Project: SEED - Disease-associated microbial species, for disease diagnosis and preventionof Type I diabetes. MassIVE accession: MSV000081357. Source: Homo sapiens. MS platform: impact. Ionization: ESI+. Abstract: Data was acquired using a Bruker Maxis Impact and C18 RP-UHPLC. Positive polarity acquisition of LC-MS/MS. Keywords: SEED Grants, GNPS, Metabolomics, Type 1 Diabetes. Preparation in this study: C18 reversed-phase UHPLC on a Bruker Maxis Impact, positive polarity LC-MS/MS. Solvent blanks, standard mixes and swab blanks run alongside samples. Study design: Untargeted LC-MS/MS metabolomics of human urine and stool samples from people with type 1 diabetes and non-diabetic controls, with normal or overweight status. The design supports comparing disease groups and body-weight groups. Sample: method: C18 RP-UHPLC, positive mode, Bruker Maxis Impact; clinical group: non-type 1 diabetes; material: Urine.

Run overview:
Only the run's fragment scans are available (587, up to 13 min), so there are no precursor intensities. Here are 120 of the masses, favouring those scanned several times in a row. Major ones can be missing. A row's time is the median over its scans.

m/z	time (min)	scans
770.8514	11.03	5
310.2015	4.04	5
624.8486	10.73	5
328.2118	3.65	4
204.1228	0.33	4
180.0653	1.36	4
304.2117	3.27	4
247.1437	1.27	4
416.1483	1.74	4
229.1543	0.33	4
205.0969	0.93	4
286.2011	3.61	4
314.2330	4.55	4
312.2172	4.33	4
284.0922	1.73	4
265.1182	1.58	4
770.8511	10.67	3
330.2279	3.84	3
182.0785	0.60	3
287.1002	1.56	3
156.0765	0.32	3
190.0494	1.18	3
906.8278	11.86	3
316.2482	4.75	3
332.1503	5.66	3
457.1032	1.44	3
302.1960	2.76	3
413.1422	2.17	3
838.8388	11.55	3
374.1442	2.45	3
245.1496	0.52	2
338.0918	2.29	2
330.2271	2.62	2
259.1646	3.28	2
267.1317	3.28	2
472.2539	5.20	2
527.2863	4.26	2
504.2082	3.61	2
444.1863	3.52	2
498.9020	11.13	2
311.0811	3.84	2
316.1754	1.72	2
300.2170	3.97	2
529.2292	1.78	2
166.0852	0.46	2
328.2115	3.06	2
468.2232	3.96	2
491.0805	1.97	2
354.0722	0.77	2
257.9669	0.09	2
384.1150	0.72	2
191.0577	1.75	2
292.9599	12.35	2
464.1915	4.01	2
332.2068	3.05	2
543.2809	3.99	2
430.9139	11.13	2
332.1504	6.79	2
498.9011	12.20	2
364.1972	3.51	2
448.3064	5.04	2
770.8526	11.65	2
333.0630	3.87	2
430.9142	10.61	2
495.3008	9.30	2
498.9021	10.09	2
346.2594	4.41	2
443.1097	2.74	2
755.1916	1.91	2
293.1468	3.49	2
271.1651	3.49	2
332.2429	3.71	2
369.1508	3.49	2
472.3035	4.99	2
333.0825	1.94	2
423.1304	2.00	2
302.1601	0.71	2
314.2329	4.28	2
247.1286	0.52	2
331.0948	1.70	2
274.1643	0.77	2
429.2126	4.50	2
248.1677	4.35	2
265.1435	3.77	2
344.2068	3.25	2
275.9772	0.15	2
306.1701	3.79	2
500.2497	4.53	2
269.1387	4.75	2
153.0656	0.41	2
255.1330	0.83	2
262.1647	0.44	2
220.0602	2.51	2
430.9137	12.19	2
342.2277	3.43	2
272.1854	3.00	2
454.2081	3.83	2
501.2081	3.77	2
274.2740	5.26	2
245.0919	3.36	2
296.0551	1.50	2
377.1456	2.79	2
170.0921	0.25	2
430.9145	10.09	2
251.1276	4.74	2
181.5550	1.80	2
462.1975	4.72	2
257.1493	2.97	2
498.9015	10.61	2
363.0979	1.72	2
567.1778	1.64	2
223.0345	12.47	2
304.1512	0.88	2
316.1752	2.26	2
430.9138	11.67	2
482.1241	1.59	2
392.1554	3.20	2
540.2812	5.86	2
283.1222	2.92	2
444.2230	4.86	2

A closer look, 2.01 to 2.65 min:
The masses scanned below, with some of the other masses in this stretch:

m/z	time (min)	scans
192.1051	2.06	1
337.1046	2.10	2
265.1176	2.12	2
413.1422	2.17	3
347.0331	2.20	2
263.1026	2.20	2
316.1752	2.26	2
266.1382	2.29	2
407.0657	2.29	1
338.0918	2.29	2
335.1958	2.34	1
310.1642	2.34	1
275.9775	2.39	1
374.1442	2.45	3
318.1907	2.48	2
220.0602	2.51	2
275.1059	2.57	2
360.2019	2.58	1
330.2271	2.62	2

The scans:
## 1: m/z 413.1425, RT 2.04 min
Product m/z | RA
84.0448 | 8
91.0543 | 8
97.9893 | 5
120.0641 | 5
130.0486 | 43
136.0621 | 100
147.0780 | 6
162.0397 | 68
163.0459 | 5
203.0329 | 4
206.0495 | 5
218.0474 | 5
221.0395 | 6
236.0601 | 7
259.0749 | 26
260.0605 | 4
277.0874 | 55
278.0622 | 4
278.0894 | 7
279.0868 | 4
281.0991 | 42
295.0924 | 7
Likely N6-Threonylcarbamoyladenosine, CC(O)C(NC(=O)Nc1ncnc2c1ncn2C1OC(CO)C(O)C1O)C(=O)O (C15H20N6O8, [M+H]+). (p = 0.79).
Chance of each structure for C15H20N6O8 [M+H]+: N6-Threonylcarbamoyladenosine, CC(O)C(NC(=O)Nc1ncnc2c1ncn2C1OC(CO)C(O)C1O)C(=O)O 79%; something else 21%
Peak formulas, by exact mass: 84.0448 C4H6NO+; 91.0543 C7H7+; 136.0621 C5H6N5+ protonated adenine; 162.0397 C5H8NO5+; 203.0329 C11H7O4+; 221.0395 C6H9N2O7+; 278.0622 C8H12N3O8+; 281.0991 C10H13N6O4+ (piece *n1cnc2c(NC(=O)NC(C(=O)O)C(C)O)ncnc21)

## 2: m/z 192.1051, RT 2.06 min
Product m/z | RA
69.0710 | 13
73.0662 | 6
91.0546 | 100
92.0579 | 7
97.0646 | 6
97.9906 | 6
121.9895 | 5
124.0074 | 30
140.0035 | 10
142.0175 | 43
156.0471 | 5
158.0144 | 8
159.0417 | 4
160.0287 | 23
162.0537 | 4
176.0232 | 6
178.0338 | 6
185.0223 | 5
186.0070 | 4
Composition C8H18NO2S+; not identified further. A better scan would help confirm this.

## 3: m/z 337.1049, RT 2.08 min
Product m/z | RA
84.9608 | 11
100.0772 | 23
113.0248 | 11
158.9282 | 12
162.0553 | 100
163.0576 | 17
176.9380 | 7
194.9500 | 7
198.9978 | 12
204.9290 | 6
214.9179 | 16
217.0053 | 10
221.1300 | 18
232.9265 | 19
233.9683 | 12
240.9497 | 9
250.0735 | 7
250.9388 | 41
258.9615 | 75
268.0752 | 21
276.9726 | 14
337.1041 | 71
Best ion formula, uncertain: C18H18NaO5+. Another ion of the same compound would help confirm this. Some main peaks are unassigned, so the spectrum may be mixed.

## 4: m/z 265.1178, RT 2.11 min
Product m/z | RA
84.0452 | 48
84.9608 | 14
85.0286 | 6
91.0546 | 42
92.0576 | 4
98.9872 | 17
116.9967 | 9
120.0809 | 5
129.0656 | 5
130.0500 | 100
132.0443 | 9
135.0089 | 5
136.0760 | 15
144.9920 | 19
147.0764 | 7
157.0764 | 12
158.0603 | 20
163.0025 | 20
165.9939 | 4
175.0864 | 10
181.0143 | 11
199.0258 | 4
Likely Phenylacetylglutamine, NC(=O)CCC(NC(=O)Cc1ccccc1)C(=O)O (C13H16N2O4, [M+H]+). (p = 0.85). Likely class: Carboxylic acids and derivatives. A better scan would help confirm this.
Chance of each structure for C13H16N2O4 [M+H]+: Phenylacetylglutamine, NC(=O)CCC(NC(=O)Cc1ccccc1)C(=O)O 85%; something else 15%
Peak formulas, by exact mass: 84.0452 C4H6NO+; 85.0286 C4H5O2+; 91.0546 C7H7+ benzyl/tropylium; 120.0809 C8H10N+; 129.0656 C5H9N2O2+; 130.0500 C5H8NO3+ (piece *C(CCC(N)=O)C(=O)O); 132.0443 C8H6NO+; 136.0760 C8H10NO+ (piece *NC(=O)Cc1ccccc1); 147.0764 C5H11N2O3+ (piece *NC(CCC(N)=O)C(=O)O); 157.0764 C10H9N2+; 158.0603 C10H8NO+; 175.0864 C10H11N2O+

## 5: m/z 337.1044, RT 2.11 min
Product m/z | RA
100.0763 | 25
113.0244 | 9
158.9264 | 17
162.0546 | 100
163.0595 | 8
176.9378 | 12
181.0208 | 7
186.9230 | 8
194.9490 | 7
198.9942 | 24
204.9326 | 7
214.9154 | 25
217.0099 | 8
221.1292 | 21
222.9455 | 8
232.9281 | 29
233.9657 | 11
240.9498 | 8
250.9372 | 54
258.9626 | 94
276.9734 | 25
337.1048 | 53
Best ion formula, uncertain: C18H18NaO5+. Another ion of the same compound would help confirm this. Some main peaks are unassigned, so the spectrum may be mixed.

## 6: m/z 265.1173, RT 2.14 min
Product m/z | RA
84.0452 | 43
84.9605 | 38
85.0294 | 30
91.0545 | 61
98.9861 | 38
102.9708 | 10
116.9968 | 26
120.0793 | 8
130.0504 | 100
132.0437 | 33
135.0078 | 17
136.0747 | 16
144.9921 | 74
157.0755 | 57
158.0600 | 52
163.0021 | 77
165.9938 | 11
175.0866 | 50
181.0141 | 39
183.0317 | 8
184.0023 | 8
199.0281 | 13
Tentatively Phenylacetylglutamine, NC(=O)CCC(NC(=O)Cc1ccccc1)C(=O)O (C13H16N2O4, [M+H]+). A better scan would help confirm this. (p = 0.63).
Chance of each structure for C13H16N2O4 [M+H]+: Phenylacetylglutamine, NC(=O)CCC(NC(=O)Cc1ccccc1)C(=O)O 63%; something else 37%
Peak formulas, by exact mass: 84.0452 C4H6NO+; 85.0294 C4H5O2+; 91.0545 C7H7+; 130.0504 C5H8NO3+; 132.0437 C8H6NO+; 136.0747 C8H10NO+; 157.0755 C10H9N2+; 158.0600 C10H8NO+; 175.0866 C10H11N2O+

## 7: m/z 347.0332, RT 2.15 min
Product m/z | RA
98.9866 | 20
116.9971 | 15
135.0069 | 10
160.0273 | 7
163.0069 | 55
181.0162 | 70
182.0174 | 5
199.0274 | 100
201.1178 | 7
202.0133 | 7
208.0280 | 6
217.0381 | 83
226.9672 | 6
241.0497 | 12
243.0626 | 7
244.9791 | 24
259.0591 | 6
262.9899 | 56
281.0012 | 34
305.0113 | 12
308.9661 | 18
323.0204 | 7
Reads as metal adduct ion. (p = 0.58)

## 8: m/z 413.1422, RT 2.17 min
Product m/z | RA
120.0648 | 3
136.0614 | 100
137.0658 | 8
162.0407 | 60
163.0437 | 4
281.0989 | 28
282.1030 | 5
[M+H]+, C15H20N6O8, CC(O)C(NC(=O)Nc1ncnc2c1ncn2C1OC(CO)C(O)C1O)C(=O)O, N6-Threonylcarbamoyladenosine [level 2].
Peak formulas, by exact mass: 120.0648 C4H10NO3+ (piece *NC(C(=O)O)C(C)O); 162.0407 C6H4N5O+; 281.0989 C10H13N6O4+ (piece *n1cnc2c(NC(=O)NC(C(=O)O)C(C)O)ncnc21)

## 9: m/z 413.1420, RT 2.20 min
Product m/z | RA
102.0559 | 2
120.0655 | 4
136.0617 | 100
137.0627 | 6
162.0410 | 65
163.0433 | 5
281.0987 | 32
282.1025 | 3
[M+H]+, C15H20N6O8, CC(O)C(NC(=O)Nc1ncnc2c1ncn2C1OC(CO)C(O)C1O)C(=O)O, N6-Threonylcarbamoyladenosine [level 2].
Peak formulas, by exact mass: 120.0655 C4H10NO3+ (piece *NC(C(=O)O)C(C)O); 136.0617 C5H6N5+ protonated adenine; 162.0410 C6H4N5O+; 281.0987 C10H13N6O4+ (piece *n1cnc2c(NC(=O)NC(C(=O)O)C(C)O)ncnc21)

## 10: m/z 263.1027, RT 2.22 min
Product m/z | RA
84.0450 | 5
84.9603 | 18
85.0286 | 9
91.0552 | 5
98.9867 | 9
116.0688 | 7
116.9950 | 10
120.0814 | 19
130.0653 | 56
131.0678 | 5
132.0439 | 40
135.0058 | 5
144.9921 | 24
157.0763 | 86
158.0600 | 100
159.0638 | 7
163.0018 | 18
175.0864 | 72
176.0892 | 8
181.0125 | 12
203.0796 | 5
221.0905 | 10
Ion C13H15N2O4+, likely [M+H]+ of C13H14N2O4; structure open. (p = 0.99).
Peak formulas, by exact mass: 84.0450 C4H6NO+; 85.0286 C4H5O2+; 91.0552 C7H7+; 120.0814 C8H10N+; 130.0653 C9H8N+; 132.0439 C8H6NO+; 157.0763 C10H9N2+; 158.0600 C10H8NO+; 175.0864 C10H11N2O+

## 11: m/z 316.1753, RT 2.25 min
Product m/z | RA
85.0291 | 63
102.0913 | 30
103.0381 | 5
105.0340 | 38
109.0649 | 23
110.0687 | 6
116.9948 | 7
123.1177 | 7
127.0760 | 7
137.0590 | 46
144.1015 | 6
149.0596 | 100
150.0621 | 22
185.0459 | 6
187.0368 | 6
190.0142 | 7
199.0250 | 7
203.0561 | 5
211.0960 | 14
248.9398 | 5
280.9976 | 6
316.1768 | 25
acylcarnitine; CAR 8:2;O2; C15H25NO6; [M+H]+. Only the carbons, unsaturation and extra oxygens of the chain are known.
Peak formulas, by exact mass: 85.0291 C4H5O2+; 102.0913 C5H12NO+; 103.0381 C4H7O3+; 105.0340 C7H5O+; 109.0649 C7H9O+; 123.1177 C9H15+; 127.0760 C7H11O2+; 137.0590 C8H9O2+; 144.1015 C7H14NO2+; 149.0596 C9H9O2+; 211.0960 C11H15O4+; 316.1768 precursor

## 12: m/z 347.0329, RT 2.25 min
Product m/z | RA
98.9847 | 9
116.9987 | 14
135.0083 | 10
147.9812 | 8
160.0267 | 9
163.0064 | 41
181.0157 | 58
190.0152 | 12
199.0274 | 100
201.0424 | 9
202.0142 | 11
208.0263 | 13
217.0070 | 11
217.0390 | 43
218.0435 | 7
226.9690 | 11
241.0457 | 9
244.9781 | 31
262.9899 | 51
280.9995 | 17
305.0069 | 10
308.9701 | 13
Reads as metal adduct ion. (p = 0.58)

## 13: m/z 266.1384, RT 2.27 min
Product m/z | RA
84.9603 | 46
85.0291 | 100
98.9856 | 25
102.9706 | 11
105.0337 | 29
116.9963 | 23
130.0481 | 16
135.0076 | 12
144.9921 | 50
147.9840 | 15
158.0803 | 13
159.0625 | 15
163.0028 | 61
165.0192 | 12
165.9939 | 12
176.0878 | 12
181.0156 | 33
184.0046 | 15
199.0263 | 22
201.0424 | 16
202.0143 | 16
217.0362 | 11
Best ion formula, uncertain: C14H20NO4+. Some main peaks are unassigned, so the spectrum may be mixed.

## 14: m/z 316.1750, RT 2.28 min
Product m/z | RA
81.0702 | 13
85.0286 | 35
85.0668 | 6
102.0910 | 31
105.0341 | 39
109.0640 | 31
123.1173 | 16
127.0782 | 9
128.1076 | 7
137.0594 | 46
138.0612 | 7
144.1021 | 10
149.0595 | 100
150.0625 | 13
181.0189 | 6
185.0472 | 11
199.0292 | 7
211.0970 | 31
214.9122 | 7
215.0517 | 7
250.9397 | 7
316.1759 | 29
A weak lead: CAR 8:2;O2, C15H25NO6, [M+H]+. (p = 0.56).
Peak formulas, by exact mass: 81.0702 C6H9+; 85.0286 C4H5O2+; 102.0910 C5H12NO+; 105.0341 C7H5O+; 109.0640 C7H9O+; 123.1173 C9H15+; 128.1076 C7H14NO+; 137.0594 C8H9O2+; 144.1021 C7H14NO2+; 149.0595 C9H9O2+; 211.0970 C11H15O4+; 316.1759 precursor

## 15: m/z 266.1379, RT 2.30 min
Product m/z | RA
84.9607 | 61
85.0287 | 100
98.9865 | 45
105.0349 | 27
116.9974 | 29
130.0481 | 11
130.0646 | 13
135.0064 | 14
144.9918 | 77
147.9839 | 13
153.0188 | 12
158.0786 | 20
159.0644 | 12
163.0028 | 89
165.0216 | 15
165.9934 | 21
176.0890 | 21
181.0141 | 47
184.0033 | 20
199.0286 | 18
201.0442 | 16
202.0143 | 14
Best ion formula, uncertain: C14H20NO4+. Some main peaks are unassigned, so the spectrum may be mixed.

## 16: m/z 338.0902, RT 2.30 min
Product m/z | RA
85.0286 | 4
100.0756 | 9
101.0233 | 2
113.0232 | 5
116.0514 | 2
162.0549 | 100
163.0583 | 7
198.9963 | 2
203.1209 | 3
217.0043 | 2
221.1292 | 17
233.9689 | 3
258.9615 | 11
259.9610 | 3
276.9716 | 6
Candidate ion formulas, none certain: C15H17ClN3O4+, score 0.15.

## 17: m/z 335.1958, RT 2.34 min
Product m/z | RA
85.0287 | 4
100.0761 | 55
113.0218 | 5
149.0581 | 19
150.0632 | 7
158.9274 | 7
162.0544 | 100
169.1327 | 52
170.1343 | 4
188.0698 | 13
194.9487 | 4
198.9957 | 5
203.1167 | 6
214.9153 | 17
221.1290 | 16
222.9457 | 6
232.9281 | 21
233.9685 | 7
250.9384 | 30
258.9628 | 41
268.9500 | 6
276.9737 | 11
Ion C18H27N2O4+, likely [M+H]+ of C18H26N2O4; structure open. A better scan would help confirm this. (p = 0.70).
Peak formulas, by exact mass: 85.0287 C4H5O2+; 100.0761 C5H10NO+; 162.0544 C9H8NO2+; 169.1327 C9H17N2O+; 188.0698 C11H10NO2+; 203.1167 C12H15N2O+; 221.1290 C12H17N2O2+

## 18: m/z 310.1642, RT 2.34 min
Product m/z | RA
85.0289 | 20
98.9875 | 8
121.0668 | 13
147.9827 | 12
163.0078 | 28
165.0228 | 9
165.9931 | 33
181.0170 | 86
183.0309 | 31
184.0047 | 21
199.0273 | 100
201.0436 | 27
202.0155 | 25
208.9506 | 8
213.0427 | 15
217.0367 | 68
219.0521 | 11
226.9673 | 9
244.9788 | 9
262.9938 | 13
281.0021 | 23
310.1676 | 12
Composition C16H24NO5+; not identified further. A better scan would help confirm this. Some main peaks are unassigned, so the spectrum may be mixed.

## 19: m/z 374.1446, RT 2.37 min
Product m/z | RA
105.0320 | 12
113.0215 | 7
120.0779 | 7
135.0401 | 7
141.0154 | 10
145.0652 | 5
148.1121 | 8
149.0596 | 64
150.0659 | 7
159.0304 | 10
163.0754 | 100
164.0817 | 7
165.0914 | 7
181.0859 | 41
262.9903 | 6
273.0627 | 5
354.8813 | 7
Ion C16H24NO9+, likely [M+NH4]+ of C16H20O9; structure open. (p = 0.96).
Peak formulas, by exact mass: 145.0652 C10H9O+; 149.0596 C9H9O2+; 163.0754 C10H11O2+; 165.0914 C10H13O2+; 181.0859 C10H13O3+

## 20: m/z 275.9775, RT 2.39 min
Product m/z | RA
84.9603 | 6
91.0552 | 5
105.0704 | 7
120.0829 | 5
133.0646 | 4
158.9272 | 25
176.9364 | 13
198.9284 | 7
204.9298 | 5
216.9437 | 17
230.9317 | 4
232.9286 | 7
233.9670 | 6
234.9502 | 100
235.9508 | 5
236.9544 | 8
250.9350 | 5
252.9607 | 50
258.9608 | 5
Reads as inorganic or metal-containing ion. (p = 0.80)

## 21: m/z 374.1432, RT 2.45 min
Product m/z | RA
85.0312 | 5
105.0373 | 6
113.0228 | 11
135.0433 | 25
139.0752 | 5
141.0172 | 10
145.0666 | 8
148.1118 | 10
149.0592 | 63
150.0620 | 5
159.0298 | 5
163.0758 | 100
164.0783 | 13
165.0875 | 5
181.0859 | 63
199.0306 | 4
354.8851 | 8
Ion C16H24NO9+, likely [M+NH4]+ of C16H20O9; structure open. (p = 0.97).
Peak formulas, by exact mass: 113.0228 C5H5O3+; 135.0433 C8H7O2+; 139.0752 C8H11O2+; 141.0172 C6H5O4+; 149.0592 C9H9O2+; 163.0758 C10H11O2+; 181.0859 C10H13O3+

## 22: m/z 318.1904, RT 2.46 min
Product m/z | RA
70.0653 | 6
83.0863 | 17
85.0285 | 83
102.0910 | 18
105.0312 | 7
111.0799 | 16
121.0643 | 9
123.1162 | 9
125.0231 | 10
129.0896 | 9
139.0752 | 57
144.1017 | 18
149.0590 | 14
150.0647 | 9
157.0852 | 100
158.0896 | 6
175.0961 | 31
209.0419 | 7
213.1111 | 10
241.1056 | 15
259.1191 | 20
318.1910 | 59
Fragments are those of a acylcarnitine. Mass fits CAR 8:1;O2, C15H27NO6, as [M+H]+.
Peak formulas, by exact mass: 70.0653 C4H8N+; 83.0863 C6H11+; 85.0285 C4H5O2+; 102.0910 C5H12NO+; 111.0799 C7H11O+; 121.0643 C8H9O+; 123.1162 C9H15+; 125.0231 C6H5O3+; 139.0752 C8H11O2+; 144.1017 C7H14NO2+; 149.0590 C9H9O2+; 157.0852 C8H13O3+; 175.0961 C8H15O4+; 213.1111 C11H17O4+; 318.1910 precursor

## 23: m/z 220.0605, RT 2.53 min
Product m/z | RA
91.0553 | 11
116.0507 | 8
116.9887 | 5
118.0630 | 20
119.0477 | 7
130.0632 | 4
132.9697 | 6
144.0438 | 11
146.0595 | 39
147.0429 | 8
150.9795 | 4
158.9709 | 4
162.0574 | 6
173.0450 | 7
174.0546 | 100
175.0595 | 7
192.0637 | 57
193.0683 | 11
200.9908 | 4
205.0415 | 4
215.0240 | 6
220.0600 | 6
Precursor loses CH2O2 to 174.0546, C2H2O3 to 146.0595.

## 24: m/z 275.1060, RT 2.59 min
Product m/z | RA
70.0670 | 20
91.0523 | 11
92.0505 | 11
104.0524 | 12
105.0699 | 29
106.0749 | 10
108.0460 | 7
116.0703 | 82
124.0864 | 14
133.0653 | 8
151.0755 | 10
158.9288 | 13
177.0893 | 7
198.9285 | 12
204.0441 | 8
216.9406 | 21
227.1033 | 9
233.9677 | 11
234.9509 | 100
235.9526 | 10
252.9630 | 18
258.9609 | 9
Ion C11H19N2O4S+, likely [M+H]+ of C11H18N2O4S; structure open. Some main peaks are unassigned, so the spectrum may be mixed.

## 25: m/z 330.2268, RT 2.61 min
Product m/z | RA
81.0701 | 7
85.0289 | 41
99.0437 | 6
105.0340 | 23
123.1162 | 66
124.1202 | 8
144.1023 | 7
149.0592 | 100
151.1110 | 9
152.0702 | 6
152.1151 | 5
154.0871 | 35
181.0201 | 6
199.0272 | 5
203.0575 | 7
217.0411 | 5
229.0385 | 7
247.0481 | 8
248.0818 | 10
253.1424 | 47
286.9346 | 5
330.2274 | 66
Fragments are those of a acylcarnitine. Mass fits CAR 10:1;O, C17H31NO5, as [M+H]+.
Peak formulas, by exact mass: 81.0701 C6H9+; 85.0289 C4H5O2+; 99.0437 C5H7O2+; 105.0340 C7H5O+; 123.1162 C9H15+; 144.1023 C7H14NO2+; 149.0592 C9H9O2+; 151.1110 C10H15O+; 152.0702 C8H10NO2+; 154.0871 C8H12NO2+; 253.1424 C14H21O4+; 330.2274 precursor

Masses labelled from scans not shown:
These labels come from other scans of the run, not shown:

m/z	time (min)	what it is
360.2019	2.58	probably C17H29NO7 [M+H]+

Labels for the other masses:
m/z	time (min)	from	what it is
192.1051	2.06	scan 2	probably C8H18NO2S+
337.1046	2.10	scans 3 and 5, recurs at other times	tentatively C18H18NaO5+ (the spectrum may be mixed) (perhaps background, or a peak's tail)
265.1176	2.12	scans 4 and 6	likely Phenylacetylglutamine, C13H16N2O4 [M+H]+
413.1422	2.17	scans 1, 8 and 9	likely N6-Threonylcarbamoyladenosine, C15H20N6O8 [M+H]+
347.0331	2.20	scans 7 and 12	probably a metal adduct ion
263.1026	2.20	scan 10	probably C13H14N2O4 [M+H]+
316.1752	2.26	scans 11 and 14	CAR 8:2;O2, C15H25NO6 [M+H]+
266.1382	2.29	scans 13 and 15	tentatively C14H20NO4+ (the spectrum may be mixed)
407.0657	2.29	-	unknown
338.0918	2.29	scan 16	unknown
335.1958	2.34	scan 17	probably C18H26N2O4 [M+H]+
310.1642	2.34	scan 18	probably C16H24NO5+ (the spectrum may be mixed)
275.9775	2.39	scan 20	probably an inorganic or metal-containing ion
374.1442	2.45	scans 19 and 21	probably C16H20O9 [M+NH4]+
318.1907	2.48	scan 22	CAR 8:1;O2, C15H27NO6 [M+H]+
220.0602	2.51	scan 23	unknown
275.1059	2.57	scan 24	probably C11H18N2O4S [M+H]+ (the spectrum may be mixed)
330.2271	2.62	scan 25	CAR 10:1;O, C17H31NO5 [M+H]+